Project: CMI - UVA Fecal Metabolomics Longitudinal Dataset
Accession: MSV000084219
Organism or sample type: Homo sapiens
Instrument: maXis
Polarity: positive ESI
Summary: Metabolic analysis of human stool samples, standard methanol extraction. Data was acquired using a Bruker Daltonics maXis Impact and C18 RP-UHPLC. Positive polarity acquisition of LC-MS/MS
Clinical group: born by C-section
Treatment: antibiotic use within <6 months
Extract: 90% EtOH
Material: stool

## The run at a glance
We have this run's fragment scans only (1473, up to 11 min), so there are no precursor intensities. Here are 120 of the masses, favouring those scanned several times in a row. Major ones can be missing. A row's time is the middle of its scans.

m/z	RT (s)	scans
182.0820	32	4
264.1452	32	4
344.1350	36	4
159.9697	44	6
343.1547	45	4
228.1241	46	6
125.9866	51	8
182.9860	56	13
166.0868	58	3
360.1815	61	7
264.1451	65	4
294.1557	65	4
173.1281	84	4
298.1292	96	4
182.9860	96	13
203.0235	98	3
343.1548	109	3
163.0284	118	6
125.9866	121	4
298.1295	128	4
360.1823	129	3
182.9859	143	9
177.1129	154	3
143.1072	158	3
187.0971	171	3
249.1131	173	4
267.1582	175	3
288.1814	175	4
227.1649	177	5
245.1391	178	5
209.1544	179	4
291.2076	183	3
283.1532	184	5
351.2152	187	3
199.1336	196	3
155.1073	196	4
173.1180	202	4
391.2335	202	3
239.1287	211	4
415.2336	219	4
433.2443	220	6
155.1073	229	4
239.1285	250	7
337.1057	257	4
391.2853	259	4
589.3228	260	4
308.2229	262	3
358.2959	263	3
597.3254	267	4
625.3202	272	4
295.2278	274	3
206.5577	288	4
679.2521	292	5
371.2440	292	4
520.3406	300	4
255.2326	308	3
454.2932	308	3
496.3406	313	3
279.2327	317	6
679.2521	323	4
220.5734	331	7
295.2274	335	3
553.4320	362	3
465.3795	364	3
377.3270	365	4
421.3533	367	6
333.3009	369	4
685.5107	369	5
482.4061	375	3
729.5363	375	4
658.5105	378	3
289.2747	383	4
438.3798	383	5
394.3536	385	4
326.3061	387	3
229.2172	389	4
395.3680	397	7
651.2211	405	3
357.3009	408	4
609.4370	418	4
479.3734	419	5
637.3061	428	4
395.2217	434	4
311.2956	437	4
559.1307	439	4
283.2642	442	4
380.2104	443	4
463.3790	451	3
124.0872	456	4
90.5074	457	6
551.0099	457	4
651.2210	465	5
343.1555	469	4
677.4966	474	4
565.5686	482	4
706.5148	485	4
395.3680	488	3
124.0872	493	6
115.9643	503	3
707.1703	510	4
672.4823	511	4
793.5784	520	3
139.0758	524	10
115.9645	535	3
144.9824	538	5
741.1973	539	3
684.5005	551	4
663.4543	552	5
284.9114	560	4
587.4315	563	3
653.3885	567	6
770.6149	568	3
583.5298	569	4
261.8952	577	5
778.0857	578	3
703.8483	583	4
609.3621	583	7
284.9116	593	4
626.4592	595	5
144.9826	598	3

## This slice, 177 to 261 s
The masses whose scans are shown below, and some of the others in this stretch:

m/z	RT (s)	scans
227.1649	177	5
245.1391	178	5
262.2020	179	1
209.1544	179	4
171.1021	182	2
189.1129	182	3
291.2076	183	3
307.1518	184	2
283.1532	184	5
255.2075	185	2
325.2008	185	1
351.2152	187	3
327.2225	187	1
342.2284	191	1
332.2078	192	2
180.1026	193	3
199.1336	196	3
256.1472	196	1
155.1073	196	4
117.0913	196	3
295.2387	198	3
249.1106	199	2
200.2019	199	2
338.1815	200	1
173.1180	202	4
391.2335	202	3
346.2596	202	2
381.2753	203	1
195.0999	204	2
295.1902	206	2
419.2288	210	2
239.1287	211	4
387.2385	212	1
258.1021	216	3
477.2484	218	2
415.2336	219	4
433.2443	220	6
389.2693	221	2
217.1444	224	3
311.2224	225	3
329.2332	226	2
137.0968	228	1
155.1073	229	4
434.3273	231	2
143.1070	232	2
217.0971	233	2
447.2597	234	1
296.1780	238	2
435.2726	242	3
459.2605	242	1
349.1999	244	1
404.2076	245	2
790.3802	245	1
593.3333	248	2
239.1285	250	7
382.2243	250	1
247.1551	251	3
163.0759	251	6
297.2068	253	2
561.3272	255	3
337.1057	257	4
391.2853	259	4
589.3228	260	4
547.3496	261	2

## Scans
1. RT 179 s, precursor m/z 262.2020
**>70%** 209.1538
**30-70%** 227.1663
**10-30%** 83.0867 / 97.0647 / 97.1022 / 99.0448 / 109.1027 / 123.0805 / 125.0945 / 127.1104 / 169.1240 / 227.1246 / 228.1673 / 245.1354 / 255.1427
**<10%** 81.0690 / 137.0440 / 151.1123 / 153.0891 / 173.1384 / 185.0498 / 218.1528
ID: The ion is C13H28NO4+. This ion alone may not settle the call.

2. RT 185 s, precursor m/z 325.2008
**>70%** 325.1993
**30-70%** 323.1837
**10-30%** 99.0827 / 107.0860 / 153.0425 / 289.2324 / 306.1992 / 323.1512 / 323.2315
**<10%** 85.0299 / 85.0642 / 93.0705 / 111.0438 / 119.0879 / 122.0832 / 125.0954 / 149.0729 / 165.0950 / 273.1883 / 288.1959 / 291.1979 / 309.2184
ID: Low-mass fragments fit 107.0860 C8H11+, 93.0705 C7H9+.

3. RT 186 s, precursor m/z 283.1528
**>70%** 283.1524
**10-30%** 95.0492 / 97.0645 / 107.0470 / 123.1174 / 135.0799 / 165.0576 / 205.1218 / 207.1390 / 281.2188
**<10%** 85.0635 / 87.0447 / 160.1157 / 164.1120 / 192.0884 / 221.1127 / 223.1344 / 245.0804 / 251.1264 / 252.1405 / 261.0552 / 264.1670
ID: Mass differences fit CH4O to 251.1264, C3H9NO2 to 192.0884. Low-mass fragments fit 123.1174 C9H15+, 87.0447 C4H7O2+.

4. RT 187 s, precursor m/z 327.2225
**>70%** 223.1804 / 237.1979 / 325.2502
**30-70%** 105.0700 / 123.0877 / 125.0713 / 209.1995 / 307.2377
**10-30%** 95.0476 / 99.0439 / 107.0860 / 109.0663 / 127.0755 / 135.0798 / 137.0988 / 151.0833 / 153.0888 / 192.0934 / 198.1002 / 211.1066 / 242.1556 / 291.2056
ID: Low-mass fragments fit 127.0755 C7H11O2+, 125.0713 C6H9N2O+, 107.0860 C8H11+, 105.0700 C8H9+.

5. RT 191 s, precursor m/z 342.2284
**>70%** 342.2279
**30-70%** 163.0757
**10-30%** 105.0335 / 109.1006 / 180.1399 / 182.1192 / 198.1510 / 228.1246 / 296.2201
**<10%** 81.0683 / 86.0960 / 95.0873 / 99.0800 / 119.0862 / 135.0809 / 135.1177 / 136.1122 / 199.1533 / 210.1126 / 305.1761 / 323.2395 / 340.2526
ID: Fragments: 228.1246 C11H18NO4+, 163.0757 C10H11O2+, 105.0335 C7H5O+. Ion formula probably C18H32NO5+.

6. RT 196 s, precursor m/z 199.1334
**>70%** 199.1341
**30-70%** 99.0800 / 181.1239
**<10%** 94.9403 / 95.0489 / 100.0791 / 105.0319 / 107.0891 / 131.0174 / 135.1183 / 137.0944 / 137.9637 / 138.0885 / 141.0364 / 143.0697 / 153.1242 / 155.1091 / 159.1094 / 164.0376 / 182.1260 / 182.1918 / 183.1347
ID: Mass differences fit H2O to 181.1239. Assigned ions: 143.0697 C7H11O3+, 99.0800 C6H11O+, 95.0489 C6H7O+. The ion is C11H19O3+.

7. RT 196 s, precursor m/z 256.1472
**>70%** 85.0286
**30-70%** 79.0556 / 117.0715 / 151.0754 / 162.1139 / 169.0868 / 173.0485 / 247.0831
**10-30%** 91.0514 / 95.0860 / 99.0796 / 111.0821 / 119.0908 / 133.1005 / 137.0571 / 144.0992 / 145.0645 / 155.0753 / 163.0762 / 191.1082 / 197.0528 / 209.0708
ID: Low-mass fragments fit 95.0860 C7H11+.

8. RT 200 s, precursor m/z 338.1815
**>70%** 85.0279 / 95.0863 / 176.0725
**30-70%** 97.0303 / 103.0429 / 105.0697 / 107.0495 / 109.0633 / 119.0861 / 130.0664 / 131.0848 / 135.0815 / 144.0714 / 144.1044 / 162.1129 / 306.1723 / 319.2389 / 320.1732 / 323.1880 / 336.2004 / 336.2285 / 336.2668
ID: Low-mass fragments fit 162.1129 C7H16NO3+, 119.0861 C9H11+, 107.0495 C7H7O+, 95.0863 C7H11+, 85.0279 C4H5O2+.

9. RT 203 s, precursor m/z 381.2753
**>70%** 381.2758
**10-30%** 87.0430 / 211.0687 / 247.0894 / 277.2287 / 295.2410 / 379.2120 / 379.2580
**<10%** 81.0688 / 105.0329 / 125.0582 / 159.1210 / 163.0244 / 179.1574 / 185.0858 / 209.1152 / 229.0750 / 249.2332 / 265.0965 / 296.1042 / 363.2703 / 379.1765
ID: Mass differences fit C5H8O4 to 249.2332. Peaks explained: 277.2287 C17H29N2O+, 249.2332 C16H29N2+, 105.0329 C7H5O+. Ion formula probably C21H37N2O4+.

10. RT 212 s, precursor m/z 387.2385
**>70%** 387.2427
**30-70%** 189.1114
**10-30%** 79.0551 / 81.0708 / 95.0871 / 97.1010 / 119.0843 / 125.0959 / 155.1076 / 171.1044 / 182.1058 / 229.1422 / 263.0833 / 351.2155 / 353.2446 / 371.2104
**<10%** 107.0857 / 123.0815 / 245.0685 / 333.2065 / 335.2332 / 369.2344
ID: Mass differences fit 3 H2O to 333.2065. Low-mass fragments fit 155.1076 C9H15O2+, 107.0857 C8H11+, 97.1010 C7H13+, 81.0708 C6H9+, 79.0551 C6H7+.

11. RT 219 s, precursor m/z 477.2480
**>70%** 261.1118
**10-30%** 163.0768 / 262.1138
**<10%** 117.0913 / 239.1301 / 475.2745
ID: The ion is C26H37O8+. A better scan would help confirm this. (p = 0.90).
Chance of each structure for C13H18O4 [2M+H]+: 1-(2-hydroxypropoxy)propan-2-yl benzoate, CC(O)COCC(C)OC(=O)c1ccccc1: 27% | 3-(3-hydroxypropoxy)propyl benzoate, O=C(OCCCOCCCO)c1ccccc1: 10% | 1-(1-hydroxypropan-2-yloxy)propan-2-yl benzoate, CC(CO)OCC(C)OC(=O)c1ccccc1: 6% | 2-(2-hydroxypropoxy)propyl benzoate, CC(O)COC(C)COC(=O)c1ccccc1: 5% | not listed: 52%

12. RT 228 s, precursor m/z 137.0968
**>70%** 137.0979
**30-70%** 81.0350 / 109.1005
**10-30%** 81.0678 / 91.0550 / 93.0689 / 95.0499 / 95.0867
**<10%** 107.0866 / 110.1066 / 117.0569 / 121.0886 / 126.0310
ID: Mass differences fit C2H2O to 95.0867, C3H6 to 95.0499, C2H6O to 91.0550, C4H8 to 81.0350. Low-mass fragments fit 95.0499 C6H7O+, 91.0550 C7H7+.

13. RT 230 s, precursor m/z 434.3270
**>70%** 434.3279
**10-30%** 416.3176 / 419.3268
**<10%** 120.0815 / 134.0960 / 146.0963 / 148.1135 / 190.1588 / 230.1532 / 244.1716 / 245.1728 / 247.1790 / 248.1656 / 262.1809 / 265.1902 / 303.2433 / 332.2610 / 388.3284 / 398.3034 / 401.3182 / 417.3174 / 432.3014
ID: Mass differences fit H2O to 416.3176. Fragments: 416.3176 C26H42NO3+, 262.1809 C16H24NO2+. Ion C26H44NO4+, likely [M+H]+ of C26H43NO4; structure open. (p = 0.78)

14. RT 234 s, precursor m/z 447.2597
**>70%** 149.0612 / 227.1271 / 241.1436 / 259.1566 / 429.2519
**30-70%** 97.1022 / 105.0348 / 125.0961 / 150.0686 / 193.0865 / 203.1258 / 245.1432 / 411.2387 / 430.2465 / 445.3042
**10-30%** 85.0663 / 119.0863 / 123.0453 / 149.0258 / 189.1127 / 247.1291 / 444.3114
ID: Mass differences fit 2 H2O to 411.2387. Low-mass fragments fit 119.0863 C9H11+, 97.1022 C7H13+.

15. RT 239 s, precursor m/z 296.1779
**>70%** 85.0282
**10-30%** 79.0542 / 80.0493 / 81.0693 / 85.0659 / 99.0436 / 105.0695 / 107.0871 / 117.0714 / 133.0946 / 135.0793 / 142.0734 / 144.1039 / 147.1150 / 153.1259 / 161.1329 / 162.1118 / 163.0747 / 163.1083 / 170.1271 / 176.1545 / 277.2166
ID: Low-mass fragments fit 161.1329 C12H17+, 105.0695 C8H9+, 85.0282 C4H5O2+, 81.0693 C6H9+, 79.0542 C6H7+.

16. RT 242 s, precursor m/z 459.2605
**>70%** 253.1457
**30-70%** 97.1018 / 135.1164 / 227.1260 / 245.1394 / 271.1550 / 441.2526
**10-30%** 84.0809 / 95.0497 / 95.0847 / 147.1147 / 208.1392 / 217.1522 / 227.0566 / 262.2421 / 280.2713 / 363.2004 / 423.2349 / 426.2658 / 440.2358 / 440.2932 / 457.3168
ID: Low-mass fragments fit 135.1164 C10H15+, 97.1018 C7H13+, 95.0497 C6H7O+, 84.0809 C5H10N+. Tentative formulas, best first: C24H35N4O5+, score 0.34.

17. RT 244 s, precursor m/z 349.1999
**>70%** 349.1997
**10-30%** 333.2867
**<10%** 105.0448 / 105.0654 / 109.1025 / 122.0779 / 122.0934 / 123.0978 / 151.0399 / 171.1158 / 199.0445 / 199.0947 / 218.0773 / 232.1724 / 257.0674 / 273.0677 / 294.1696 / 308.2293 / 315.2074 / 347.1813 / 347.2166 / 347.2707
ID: The ion is C18H30NaO5+. This ion alone may not settle the call.

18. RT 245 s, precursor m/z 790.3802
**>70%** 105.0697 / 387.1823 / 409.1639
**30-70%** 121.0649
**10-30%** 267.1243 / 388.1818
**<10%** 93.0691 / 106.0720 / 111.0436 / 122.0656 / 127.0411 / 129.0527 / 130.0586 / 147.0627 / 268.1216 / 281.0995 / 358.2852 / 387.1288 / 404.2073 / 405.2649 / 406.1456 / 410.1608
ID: Ion formula probably C44H56NO12+. This ion alone may not settle the call. (p = 0.66)

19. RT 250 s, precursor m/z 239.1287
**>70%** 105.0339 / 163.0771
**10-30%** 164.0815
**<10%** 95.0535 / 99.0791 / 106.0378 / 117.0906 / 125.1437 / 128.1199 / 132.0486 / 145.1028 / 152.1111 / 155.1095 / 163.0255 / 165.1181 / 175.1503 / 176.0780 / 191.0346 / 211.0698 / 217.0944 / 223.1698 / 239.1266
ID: The ion is C13H19O4+. A better scan would help confirm this. Some main peaks are unassigned, so the spectrum may be mixed.

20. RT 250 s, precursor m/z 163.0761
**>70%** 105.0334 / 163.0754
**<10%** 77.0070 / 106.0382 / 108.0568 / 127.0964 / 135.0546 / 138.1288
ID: Ion C10H11O2+, likely [M+H]+ of C10H10O2; structure open. A better scan would help confirm this. (p = 0.89).
Chance of each structure for C10H10O2 [M+H]+: Benzoylacetone, CC(=O)CC(=O)c1ccccc1: 40% | 1-(7-methoxycyclohepta-1,3,4,6-tetraen-1-yl)ethanone, COC1=CC=C=CC=C1C(C)=O: 17% | Allyl benzoate, C=CCOC(=O)c1ccccc1: 7% | not listed: 36%

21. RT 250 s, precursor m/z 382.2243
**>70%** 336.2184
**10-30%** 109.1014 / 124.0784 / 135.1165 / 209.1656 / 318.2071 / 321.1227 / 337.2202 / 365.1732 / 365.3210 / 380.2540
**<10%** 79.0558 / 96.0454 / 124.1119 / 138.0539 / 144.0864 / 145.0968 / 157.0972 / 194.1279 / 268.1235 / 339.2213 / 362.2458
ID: Mass differences fit CH2O2 to 336.2184, CH2O2 + H2O to 318.2071. Assigned ions: 336.2184 C19H30NO4+, 318.2071 C19H28NO3+. Ion formula probably C20H32NO6+. (p = 0.86)

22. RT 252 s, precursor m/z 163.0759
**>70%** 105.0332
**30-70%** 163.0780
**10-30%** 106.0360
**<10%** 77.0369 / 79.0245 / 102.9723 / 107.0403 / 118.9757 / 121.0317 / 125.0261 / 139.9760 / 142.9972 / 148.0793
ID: Ion C10H11O2+, likely [M+H]+ of C10H10O2; structure open. (p = 0.80).
Chance of each structure for C10H10O2 [M+H]+: [6-(2-methoxyethenyl)cyclohexa-2,4-dien-1-ylidene]methanone, COC=CC1C=CC=CC1=C=O: 16% | Benzoylacetone, CC(=O)CC(=O)c1ccccc1: 15% | 3-methyl-2,4-benzodioxepine, CC1OC=c2ccccc2=CO1: 10% | Allyl benzoate, C=CCOC(=O)c1ccccc1: 4% | not listed: 55%

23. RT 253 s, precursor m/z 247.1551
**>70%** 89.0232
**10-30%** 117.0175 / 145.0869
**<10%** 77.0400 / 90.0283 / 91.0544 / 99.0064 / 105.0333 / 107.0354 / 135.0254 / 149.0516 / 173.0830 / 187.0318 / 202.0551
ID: Ion formula probably C12H23O5+. A better scan would help confirm this. (p = 0.86).
Chance of each structure for C12H22O5 [M+H]+: dibutyl (s)-malate, CCCCOC(=O)CC(O)C(=O)OCCCC: 18% | butyl 2-(2-butoxy-2-oxoethoxy)acetate, CCCCOC(=O)COCC(=O)OCCCC: 5% | not listed: 77%

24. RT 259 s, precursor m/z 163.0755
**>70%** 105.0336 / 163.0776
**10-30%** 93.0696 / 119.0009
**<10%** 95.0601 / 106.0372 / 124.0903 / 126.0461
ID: Low-mass fragments fit 93.0696 C7H9+. Tentative formulas, best first: C10H11O2+, score 0.90.

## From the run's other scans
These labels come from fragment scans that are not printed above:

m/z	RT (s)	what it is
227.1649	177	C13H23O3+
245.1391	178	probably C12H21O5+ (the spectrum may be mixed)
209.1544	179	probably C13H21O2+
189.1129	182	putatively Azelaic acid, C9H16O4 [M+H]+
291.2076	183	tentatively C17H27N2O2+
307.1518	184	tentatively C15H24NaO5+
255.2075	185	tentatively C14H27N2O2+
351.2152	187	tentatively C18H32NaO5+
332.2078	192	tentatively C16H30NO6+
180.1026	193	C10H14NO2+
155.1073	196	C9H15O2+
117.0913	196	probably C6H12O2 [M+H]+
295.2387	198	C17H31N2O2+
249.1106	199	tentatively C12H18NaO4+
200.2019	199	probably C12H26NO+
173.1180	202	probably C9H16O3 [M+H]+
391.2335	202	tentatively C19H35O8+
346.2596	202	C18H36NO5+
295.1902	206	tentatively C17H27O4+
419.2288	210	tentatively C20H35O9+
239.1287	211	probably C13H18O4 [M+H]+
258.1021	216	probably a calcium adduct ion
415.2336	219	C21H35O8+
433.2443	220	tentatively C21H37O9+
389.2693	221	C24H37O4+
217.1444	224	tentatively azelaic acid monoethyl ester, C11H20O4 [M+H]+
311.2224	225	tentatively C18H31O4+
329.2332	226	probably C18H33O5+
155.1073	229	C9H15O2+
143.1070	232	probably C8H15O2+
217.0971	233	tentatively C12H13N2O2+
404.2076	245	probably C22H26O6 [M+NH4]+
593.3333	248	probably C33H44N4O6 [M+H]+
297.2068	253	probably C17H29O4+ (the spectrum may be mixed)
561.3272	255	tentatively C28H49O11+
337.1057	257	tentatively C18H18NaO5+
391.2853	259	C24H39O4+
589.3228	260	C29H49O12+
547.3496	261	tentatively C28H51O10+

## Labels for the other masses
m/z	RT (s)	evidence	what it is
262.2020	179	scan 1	probably C13H28NO4+
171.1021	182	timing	probably [M+H-H2O]+ of the molecule that gives 189.1129 (putatively Azelaic acid)
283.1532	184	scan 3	unassigned
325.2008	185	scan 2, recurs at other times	unassigned (perhaps background, or a peak's tail)
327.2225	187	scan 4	unassigned
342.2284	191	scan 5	tentatively C18H32NO5+
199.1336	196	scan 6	probably C11H19O3+
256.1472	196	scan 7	unassigned
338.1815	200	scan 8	unassigned
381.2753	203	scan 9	tentatively C21H37N2O4+
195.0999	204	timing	probably [M+Na]+ of the molecule that gives 173.1180 (C9H16O3)
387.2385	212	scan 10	unassigned
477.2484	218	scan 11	probably C26H37O8+
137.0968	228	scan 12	unassigned
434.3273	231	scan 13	probably C26H43NO4 [M+H]+
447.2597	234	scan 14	unassigned
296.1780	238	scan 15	unassigned
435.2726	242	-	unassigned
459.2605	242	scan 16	unassigned
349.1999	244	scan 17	probably C18H30NaO5+
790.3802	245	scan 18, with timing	probably [2M+NH4]+ of the molecule that gives 404.2076 (C22H26O6)
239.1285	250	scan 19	probably C13H19O4+ (the spectrum may be mixed)
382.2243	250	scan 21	tentatively C20H32NO6+
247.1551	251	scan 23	tentatively C12H23O5+
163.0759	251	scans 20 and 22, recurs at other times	probably C10H10O2 [M+H]+ (perhaps background, or a peak's tail)

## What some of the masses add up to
- At 182 s, 2 masses probably come from one molecule, putatively Azelaic acid (C9H16O4): 189.1129 [M+H]+ and 171.1021 [M+H-H2O]+.
- At 202 s, 2 masses probably come from one molecule, C9H16O3: 173.1180 [M+H]+ and 195.0999 [M+Na]+.
- At 245 s, 2 masses probably come from one molecule, C22H26O6: 404.2076 [M+NH4]+ and 790.3802 [2M+NH4]+.